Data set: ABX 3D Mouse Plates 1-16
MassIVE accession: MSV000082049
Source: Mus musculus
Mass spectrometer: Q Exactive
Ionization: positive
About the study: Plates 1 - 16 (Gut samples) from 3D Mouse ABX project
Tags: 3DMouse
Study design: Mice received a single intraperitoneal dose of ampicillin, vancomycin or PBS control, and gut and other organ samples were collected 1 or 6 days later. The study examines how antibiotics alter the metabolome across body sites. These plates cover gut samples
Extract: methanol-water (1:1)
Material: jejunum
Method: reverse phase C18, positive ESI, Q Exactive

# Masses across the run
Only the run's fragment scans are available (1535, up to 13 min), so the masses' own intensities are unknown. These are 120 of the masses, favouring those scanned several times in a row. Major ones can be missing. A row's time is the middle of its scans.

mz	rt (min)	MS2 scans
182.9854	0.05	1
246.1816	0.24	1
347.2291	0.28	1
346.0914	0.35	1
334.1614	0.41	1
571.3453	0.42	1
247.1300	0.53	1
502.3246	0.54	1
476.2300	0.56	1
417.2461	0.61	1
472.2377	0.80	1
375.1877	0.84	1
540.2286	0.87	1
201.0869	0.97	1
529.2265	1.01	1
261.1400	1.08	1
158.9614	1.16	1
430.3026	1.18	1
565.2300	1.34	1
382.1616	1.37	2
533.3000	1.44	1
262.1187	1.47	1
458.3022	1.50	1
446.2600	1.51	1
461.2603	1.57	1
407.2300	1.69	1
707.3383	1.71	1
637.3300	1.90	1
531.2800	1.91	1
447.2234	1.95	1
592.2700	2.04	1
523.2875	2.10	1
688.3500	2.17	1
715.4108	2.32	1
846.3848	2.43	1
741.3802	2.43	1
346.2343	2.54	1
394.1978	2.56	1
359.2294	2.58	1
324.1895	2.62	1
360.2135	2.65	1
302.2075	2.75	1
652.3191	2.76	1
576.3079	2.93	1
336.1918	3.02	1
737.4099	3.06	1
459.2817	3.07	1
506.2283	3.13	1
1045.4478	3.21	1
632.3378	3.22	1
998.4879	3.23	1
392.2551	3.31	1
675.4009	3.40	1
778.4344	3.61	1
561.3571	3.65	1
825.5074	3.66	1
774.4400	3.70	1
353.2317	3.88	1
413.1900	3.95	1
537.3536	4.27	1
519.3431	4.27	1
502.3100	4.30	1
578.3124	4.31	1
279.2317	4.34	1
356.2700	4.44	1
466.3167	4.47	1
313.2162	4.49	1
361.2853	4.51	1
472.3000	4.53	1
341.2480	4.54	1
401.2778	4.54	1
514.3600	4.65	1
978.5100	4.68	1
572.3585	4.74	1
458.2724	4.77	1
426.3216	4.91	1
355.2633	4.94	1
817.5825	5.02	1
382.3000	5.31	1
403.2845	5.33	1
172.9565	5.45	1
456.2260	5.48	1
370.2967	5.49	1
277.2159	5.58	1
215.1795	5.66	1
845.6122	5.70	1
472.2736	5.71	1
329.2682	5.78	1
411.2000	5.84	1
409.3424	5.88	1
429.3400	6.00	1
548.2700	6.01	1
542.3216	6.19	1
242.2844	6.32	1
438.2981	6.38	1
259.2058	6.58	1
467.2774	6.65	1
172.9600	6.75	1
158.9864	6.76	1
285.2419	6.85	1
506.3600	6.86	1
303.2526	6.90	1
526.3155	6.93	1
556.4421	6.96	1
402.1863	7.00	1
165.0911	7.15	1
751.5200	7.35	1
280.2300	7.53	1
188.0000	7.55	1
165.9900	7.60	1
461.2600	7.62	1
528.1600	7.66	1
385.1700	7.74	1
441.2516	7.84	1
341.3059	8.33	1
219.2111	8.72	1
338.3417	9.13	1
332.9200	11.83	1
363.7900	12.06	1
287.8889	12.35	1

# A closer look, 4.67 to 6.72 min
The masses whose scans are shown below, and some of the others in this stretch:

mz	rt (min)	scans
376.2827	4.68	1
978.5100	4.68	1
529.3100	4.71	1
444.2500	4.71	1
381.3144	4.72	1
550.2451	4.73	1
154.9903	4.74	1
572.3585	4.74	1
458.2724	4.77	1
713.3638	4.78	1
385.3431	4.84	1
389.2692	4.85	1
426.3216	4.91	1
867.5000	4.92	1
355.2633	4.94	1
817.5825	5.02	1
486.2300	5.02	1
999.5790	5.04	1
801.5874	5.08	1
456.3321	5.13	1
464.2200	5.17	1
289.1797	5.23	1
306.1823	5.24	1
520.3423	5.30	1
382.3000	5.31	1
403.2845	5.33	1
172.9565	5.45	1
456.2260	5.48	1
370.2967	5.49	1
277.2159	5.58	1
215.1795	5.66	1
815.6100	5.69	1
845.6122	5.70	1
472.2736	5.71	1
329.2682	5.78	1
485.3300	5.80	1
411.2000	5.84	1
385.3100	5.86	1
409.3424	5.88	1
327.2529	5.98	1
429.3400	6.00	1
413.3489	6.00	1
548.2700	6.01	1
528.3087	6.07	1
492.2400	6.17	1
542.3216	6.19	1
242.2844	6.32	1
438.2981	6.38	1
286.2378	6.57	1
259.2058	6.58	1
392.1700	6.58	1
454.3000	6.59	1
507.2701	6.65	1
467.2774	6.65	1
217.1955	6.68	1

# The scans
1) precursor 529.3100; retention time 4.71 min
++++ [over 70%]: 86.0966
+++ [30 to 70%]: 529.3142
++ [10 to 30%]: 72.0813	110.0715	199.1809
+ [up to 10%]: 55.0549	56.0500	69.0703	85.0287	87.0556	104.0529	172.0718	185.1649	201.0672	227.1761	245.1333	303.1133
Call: Fragments with one fitting formula: 172.0718 C6H10N3O3+, 110.0715 C5H8N3+, 86.0966 C5H12N+, 72.0813 C4H10N+. Possible markers: 110.0715 (histidine immonium), 86.0966 (leucine or isoleucine immonium).

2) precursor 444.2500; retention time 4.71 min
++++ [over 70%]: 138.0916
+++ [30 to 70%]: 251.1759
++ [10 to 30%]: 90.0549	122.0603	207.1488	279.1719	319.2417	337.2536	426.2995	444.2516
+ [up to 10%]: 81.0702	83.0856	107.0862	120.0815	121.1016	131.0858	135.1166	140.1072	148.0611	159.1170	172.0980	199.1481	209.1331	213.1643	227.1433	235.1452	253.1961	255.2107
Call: Ion formula probably C24H34N3O5+. Another ion of the same compound would help confirm this. Confidence 0.52.
Peaks:
  m/z 81.0702 C6H9+
  m/z 90.0549 C3H8NO2+
  m/z 122.0603 C7H8NO+
  m/z 138.0916 C8H12NO+
  m/z 140.1072 C8H14NO+
  m/z 148.0611 C5H10NO4+
  m/z 159.1170 C12H15+
  m/z 199.1481 C15H19+
  m/z 207.1488 C12H19N2O+
  m/z 213.1643 C16H21+
  m/z 227.1433 C16H19O+
  m/z 235.1452 C13H19N2O2+
  m/z 251.1759 C14H23N2O2+ loss of C10H11NO3
  m/z 253.1961 C19H25+ loss of C5H9N3O5
  m/z 279.1719 C15H23N2O3+ loss of C9H11NO2
  m/z 444.2516 C24H34N3O5+ (precursor)

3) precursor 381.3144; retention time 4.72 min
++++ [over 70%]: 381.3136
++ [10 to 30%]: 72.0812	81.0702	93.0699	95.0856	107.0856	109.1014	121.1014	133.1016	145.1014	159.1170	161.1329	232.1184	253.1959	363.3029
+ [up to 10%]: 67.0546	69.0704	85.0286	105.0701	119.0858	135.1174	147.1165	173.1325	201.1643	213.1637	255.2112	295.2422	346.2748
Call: Composition C27H41O+; not identified further. Confidence 0.99. Likely class: Steroids and steroid derivatives.
Peaks:
  m/z 67.0546 C5H7+
  m/z 69.0704 C5H9+
  m/z 81.0702 C6H9+
  m/z 93.0699 C7H9+
  m/z 95.0856 C7H11+
  m/z 105.0701 C8H9+
  m/z 107.0856 C8H11+
  m/z 109.1014 C8H13+
  m/z 119.0858 C9H11+
  m/z 121.1014 C9H13+
  m/z 133.1016 C10H13+
  m/z 135.1174 C10H15+
  m/z 145.1014 C11H13+
  m/z 147.1165 C11H15+
  m/z 159.1170 C12H15+
  m/z 161.1329 C12H17+
  m/z 173.1325 C13H17+
  m/z 201.1643 C15H21+ loss of C12H20O
  m/z 213.1637 C16H21+ loss of C11H20O
  m/z 253.1959 C19H25+ loss of C8H16O
  m/z 255.2112 C19H27+ loss of C8H14O
  m/z 295.2422 C22H31+ loss of C5H10O
  m/z 381.3136 C27H41O+ (precursor)
Structure candidates, most likely first:
  Secalciferol, C=C1CCC(O)CC1=CC=C1CCCC2(C)C1CCC2C(C)CCC(O)C(C)(C)O as [M+H-2H2O]+ (0.08)
  C=C(C)CC=CC(C)C1CCC2C3=CC=C4CC(O)CCC4(C)C3CCC21C as [M+H]+ (0.05)
  CC(C=CC1CC1C)C1CCC2C3=CC=C4CC(O)CCC4(C)C3CCC21C as [M+H]+ (0.04)
  none of these (0.83)

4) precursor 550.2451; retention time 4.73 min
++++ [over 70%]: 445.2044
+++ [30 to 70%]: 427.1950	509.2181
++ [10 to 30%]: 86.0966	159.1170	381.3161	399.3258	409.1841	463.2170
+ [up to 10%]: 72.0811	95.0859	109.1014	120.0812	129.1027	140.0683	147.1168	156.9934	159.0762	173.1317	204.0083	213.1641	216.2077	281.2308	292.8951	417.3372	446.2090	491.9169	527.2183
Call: Fragments with one fitting formula: 159.1170 C12H15+, 120.0812 C8H10N+, 86.0966 C5H12N+, 72.0811 C4H10N+. Possible markers: 86.0966 (leucine or isoleucine immonium).

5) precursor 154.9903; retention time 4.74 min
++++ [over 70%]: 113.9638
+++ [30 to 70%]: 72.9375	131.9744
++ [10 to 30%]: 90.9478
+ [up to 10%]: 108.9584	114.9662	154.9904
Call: Reads as inorganic or metal-containing ion. Confidence 0.80.

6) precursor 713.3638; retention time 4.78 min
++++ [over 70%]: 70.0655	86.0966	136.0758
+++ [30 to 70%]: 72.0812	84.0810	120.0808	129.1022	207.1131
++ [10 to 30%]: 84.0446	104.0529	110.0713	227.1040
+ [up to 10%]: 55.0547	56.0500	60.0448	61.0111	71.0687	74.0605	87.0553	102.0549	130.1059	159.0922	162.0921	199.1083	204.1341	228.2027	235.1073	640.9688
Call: Fragments with one fitting formula: 136.0758 C8H10NO+, 129.1022 C6H13N2O+, 120.0808 C8H10N+, 110.0713 C5H8N3+, 102.0549 C4H8NO2+, 87.0553 C3H7N2O+, 86.0966 C5H12N+, 84.0810 C5H10N+, 84.0446 C4H6NO+, 72.0812 C4H10N+, 70.0655 C4H8N+, 60.0448 C2H6NO+, 56.0500 C3H6N+. Possible markers: 136.0758 (tyrosine immonium), 120.0808 (phenylalanine immonium), 110.0713 (histidine immonium).

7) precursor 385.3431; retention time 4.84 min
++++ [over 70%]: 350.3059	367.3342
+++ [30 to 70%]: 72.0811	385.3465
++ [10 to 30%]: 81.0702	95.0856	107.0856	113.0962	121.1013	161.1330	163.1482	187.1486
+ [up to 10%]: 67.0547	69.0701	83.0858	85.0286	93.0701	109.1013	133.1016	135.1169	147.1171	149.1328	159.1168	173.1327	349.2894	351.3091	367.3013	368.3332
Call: Ion C22H45N2O3+, likely [M+H]+ of C22H44N2O3; structure open. Confidence 0.77.
Peaks:
  m/z 67.0547 C5H7+
  m/z 69.0701 C5H9+
  m/z 72.0811 C4H10N+
  m/z 81.0702 C6H9+
  m/z 83.0858 C6H11+
  m/z 85.0286 C4H5O2+
  m/z 93.0701 C7H9+
  m/z 95.0856 C7H11+
  m/z 107.0856 C8H11+
  m/z 109.1013 C8H13+
  m/z 113.0962 C7H13O+
  m/z 121.1013 C9H13+
  m/z 133.1016 C10H13+
  m/z 135.1169 C10H15+
  m/z 147.1171 C11H15+
  m/z 149.1328 C11H17+
  m/z 159.1168 C12H15+
  m/z 161.1330 C12H17+
  m/z 163.1482 C12H19+
  m/z 173.1327 C13H17+
  m/z 187.1486 C14H19+
  m/z 350.3059 C22H40NO2+ loss of H2O + NH3
  m/z 385.3465 C22H45N2O3+ (precursor)

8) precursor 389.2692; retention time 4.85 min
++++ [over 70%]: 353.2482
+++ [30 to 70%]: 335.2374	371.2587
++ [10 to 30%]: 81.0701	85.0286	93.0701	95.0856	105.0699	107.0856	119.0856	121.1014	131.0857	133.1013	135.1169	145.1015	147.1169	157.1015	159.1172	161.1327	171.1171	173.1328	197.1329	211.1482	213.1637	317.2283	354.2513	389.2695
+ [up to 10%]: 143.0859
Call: Ion C24H37O4+, likely [M+H-2H2O]+ of C24H40O6; structure open. Confidence 0.83.
Peaks:
  m/z 81.0701 C6H9+
  m/z 85.0286 C4H5O2+
  m/z 93.0701 C7H9+
  m/z 95.0856 C7H11+
  m/z 105.0699 C8H9+
  m/z 107.0856 C8H11+
  m/z 119.0856 C9H11+
  m/z 121.1014 C9H13+
  m/z 131.0857 C10H11+
  m/z 133.1013 C10H13+
  m/z 135.1169 C10H15+
  m/z 143.0859 C11H11+
  m/z 145.1015 C11H13+
  m/z 147.1169 C11H15+
  m/z 157.1015 C12H13+
  m/z 159.1172 C12H15+
  m/z 161.1327 C12H17+
  m/z 171.1171 C13H15+
  m/z 173.1328 C13H17+
  m/z 197.1329 C15H17+ loss of C9H20O4
  m/z 211.1482 C16H19+ loss of C8H18O4
  m/z 213.1637 C16H21+ loss of C8H16O4
  m/z 335.2374 C24H31O+ loss of 3 H2O
  m/z 353.2482 C24H33O2+ loss of 2 H2O
  m/z 371.2587 C24H35O3+ loss of H2O
  m/z 389.2695 C24H37O4+ (precursor)
Structure candidates, most likely first:
  3beta,7alpha,12alpha-Trihydroxychol-5-en-24-oic Acid, CC(CCC(=O)O)C1CCC2C3C(O)C=C4CC(O)CCC4(C)C3CC(O)C12C as [M+H-H2O]+ (0.11)
  CC(CCC(=O)O)C1CCC2C3C(O)C(O)C4CC(O)CCC4(C)C3CC(O)C12C as [M+H-2H2O]+ (0.05)
  CC(CCC(=O)O)C1CCC2C3C(=O)C(O)C4CC(O)CCC4(C)C3CCC12C as [M+H-H2O]+ (0.04)
  none of these (0.80)

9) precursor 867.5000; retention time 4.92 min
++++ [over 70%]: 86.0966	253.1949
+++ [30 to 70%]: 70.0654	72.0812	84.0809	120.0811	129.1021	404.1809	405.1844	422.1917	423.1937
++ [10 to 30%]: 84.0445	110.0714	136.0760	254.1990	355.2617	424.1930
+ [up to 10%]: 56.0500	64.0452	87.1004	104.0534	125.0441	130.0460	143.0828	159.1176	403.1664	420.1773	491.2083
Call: Fragments with one fitting formula: 159.1176 C12H15+, 136.0760 C8H10NO+, 120.0811 C8H10N+, 110.0714 C5H8N3+, 86.0966 C5H12N+, 84.0809 C5H10N+, 84.0445 C4H6NO+, 72.0812 C4H10N+, 70.0654 C4H8N+. Possible markers: 120.0811 (phenylalanine immonium), 110.0714 (histidine immonium), 86.0966 (leucine or isoleucine immonium).

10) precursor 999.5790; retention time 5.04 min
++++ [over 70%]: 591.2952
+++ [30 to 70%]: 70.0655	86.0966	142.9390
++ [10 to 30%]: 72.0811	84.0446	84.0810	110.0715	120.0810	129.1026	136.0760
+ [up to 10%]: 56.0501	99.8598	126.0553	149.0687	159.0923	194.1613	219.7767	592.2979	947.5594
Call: Fragments with one fitting formula: 159.0923 C10H11N2+, 136.0760 C8H10NO+, 129.1026 C6H13N2O+, 126.0553 C6H8NO2+, 120.0810 C8H10N+, 110.0715 C5H8N3+, 86.0966 C5H12N+, 84.0810 C5H10N+, 84.0446 C4H6NO+, 72.0811 C4H10N+, 70.0655 C4H8N+, 56.0501 C3H6N+. Possible markers: 120.0810 (phenylalanine immonium), 86.0966 (leucine or isoleucine immonium), 84.0810 (lysine or pipecolate immonium).

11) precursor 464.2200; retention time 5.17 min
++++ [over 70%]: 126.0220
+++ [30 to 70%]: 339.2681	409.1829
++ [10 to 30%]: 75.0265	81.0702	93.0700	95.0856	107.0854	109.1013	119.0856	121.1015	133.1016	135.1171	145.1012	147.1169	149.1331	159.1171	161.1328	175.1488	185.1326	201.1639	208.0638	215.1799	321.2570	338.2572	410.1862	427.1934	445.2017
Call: Fragments with one fitting formula: 161.1328 C12H17+, 159.1171 C12H15+, 149.1331 C11H17+, 147.1169 C11H15+, 145.1012 C11H13+, 135.1171 C10H15+, 133.1016 C10H13+, 121.1015 C9H13+, 119.0856 C9H11+, 109.1013 C8H13+, 107.0854 C8H11+, 95.0856 C7H11+, 93.0700 C7H9+, 81.0702 C6H9+.

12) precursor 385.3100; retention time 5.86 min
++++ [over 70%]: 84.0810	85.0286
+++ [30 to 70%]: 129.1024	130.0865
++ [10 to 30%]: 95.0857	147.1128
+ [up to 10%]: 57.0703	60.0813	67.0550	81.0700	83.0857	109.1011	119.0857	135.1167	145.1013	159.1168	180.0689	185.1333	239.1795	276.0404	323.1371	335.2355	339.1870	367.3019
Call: Fragments with one fitting formula: 147.1128 C6H15N2O2+, 130.0865 C6H12NO2+, 129.1024 C6H13N2O+, 109.1011 C8H13+, 95.0857 C7H11+, 85.0286 C4H5O2+, 84.0810 C5H10N+, 83.0857 C6H11+, 81.0700 C6H9+, 60.0813 C3H10N+. Possible markers: 85.0286 (the acylcarnitine marker), 84.0810 (lysine or pipecolate immonium).

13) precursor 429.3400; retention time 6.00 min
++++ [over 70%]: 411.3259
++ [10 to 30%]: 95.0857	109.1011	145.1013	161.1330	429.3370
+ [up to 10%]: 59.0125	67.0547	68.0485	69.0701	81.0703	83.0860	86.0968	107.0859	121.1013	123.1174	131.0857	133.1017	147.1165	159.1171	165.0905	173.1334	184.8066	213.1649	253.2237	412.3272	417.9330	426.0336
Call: Fragments with one fitting formula: 173.1334 C13H17+, 161.1330 C12H17+, 159.1171 C12H15+, 147.1165 C11H15+, 145.1013 C11H13+, 133.1017 C10H13+, 131.0857 C10H11+, 123.1174 C9H15+, 121.1013 C9H13+, 109.1011 C8H13+, 107.0859 C8H11+, 95.0857 C7H11+, 83.0860 C6H11+, 81.0703 C6H9+.

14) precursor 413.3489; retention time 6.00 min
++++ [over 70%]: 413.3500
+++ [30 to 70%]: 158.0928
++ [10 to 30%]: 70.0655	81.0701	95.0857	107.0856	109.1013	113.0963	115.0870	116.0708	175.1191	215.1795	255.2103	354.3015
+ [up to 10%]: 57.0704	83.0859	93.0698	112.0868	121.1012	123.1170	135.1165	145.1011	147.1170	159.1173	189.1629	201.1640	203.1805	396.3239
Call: [M+H]+ of C22H44N4O3; probably C16:0 N-Acyl Arginine, CCCCCCCCCCCCCCCC(=O)NC(CCCN=C(N)N)C(=O)O or a near isomer. Confidence 0.79.
Peaks:
  m/z 57.0704 C4H9+
  m/z 70.0655 C4H8N+
  m/z 81.0701 C6H9+
  m/z 83.0859 C6H11+
  m/z 93.0698 C7H9+
  m/z 95.0857 C7H11+
  m/z 107.0856 C8H11+
  m/z 109.1013 C8H13+
  m/z 112.0868 C5H10N3+
  m/z 113.0963 C7H13O+
  m/z 115.0870 C5H11N2O+
  m/z 116.0708 C5H10NO2+
  m/z 121.1012 C9H13+
  m/z 123.1170 C9H15+
  m/z 135.1165 C10H15+
  m/z 145.1011 C11H13+
  m/z 147.1170 C11H15+
  m/z 158.0928 C6H12N3O2+
  m/z 159.1173 C12H15+
  m/z 175.1191 C6H15N4O2+
  m/z 201.1640 C15H21+
  m/z 203.1805 C15H23+
  m/z 215.1795 C16H23+
  m/z 255.2103 C19H27+
  m/z 354.3015 C21H40NO3+ loss of CH5N3
  m/z 396.3239 C22H42N3O3+ loss of NH3
  m/z 413.3500 C22H45N4O3+ (precursor)
Structure candidates for C22H44N4O3 [M+H]+, most likely first:
  C16:0 N-Acyl Arginine, CCCCCCCCCCCCCCCC(=O)NC(CCCN=C(N)N)C(=O)O (0.35)
  none of these (0.65)

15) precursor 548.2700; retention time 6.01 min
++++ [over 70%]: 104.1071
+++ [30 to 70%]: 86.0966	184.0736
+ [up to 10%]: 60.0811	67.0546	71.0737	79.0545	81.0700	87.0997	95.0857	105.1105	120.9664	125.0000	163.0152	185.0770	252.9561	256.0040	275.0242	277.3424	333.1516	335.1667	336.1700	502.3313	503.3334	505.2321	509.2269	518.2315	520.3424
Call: Fragments with one fitting formula: 104.1071 C5H14NO+, 86.0966 C5H12N+, 60.0811 C3H10N+. Possible markers: 104.1071 (choline).

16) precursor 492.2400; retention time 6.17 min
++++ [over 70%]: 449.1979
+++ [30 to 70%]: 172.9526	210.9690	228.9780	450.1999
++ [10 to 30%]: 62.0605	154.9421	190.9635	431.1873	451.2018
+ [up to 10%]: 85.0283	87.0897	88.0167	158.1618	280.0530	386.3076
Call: Fragments with one fitting formula: 85.0283 C4H5O2+, 62.0605 C2H8NO+.

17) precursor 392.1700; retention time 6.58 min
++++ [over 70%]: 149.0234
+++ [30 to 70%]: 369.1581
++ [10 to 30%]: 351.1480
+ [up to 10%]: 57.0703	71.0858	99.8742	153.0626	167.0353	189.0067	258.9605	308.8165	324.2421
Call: Ion formula probably C20H26NO7+. Confidence 0.65.
Peaks:
  m/z 57.0703 C4H9+
  m/z 71.0858 C5H11+
  m/z 149.0234 C8H5O3+

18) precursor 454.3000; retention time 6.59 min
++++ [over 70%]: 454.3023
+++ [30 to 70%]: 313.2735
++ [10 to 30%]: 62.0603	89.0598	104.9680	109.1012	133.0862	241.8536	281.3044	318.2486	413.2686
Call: Fragments with one fitting formula: 133.0862 C6H13O3+, 109.1012 C8H13+, 89.0598 C4H9O2+, 62.0603 C2H8NO+. Possible markers: 133.0862 (polyethylene glycol unit), 89.0598 (polyethylene glycol unit).

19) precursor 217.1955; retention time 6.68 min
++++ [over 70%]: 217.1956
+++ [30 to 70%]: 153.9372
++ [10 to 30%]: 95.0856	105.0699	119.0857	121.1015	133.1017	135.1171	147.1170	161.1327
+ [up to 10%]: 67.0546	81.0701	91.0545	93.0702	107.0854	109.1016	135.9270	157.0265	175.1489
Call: Composition C16H25+; not identified further. Confidence 1.00.
Peaks:
  m/z 67.0546 C5H7+ loss of C11H18
  m/z 81.0701 C6H9+ loss of C10H16
  m/z 91.0545 C7H7+ loss of C9H18
  m/z 93.0702 C7H9+ loss of C9H16
  m/z 95.0856 C7H11+ loss of C9H14
  m/z 105.0699 C8H9+ loss of C8H16
  m/z 107.0854 C8H11+ loss of C8H14
  m/z 109.1016 C8H13+ loss of C8H12
  m/z 119.0857 C9H11+ loss of C7H14
  m/z 121.1015 C9H13+ loss of C7H12
  m/z 133.1017 C10H13+ loss of C6H12
  m/z 135.1171 C10H15+ loss of C6H10
  m/z 147.1170 C11H15+ loss of C5H10
  m/z 161.1327 C12H17+ loss of C4H8
  m/z 175.1489 C13H19+ loss of C3H6
  m/z 217.1956 C16H25+ (precursor)

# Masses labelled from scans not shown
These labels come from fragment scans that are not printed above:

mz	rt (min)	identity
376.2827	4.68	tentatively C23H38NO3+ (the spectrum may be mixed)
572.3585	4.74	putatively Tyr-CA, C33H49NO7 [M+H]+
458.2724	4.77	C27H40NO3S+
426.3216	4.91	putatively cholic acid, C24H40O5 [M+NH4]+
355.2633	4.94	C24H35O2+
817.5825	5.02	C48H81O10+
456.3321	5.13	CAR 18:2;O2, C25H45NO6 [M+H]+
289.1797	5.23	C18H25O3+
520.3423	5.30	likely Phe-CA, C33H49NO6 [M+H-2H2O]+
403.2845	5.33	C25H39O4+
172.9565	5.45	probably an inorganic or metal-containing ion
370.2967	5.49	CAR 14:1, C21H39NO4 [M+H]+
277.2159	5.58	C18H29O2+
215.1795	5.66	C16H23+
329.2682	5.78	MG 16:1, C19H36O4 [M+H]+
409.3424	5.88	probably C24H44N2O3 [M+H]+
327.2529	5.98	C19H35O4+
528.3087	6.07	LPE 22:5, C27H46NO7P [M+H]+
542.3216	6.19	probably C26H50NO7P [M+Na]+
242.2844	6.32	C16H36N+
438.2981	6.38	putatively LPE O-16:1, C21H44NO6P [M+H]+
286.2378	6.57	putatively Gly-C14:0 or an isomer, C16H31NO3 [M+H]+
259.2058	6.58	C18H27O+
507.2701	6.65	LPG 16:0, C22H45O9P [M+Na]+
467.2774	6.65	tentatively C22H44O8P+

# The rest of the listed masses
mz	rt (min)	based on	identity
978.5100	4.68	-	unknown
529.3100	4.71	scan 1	unknown
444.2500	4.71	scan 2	tentatively C24H34N3O5+
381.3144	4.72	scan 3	C27H41O+
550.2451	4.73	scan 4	unknown
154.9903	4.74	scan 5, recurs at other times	probably an inorganic or metal-containing ion (perhaps background, or a peak's tail)
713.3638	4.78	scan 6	unknown
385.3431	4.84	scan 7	probably C22H44N2O3 [M+H]+
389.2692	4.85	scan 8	probably C24H40O6 [M+H-2H2O]+
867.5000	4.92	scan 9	unknown
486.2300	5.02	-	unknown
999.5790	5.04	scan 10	unknown
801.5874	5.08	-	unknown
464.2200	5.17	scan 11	unknown
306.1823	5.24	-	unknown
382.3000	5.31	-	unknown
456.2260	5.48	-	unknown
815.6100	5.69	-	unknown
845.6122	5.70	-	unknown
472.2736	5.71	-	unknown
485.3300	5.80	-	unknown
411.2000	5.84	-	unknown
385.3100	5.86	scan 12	unknown
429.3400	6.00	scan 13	unknown
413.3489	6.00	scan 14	likely C16:0 N-Acyl Arginine or an isomer, C22H44N4O3 [M+H]+
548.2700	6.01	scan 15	unknown
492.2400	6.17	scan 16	unknown
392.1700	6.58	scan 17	tentatively C20H26NO7+
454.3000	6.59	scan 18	unknown
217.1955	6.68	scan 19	C16H25+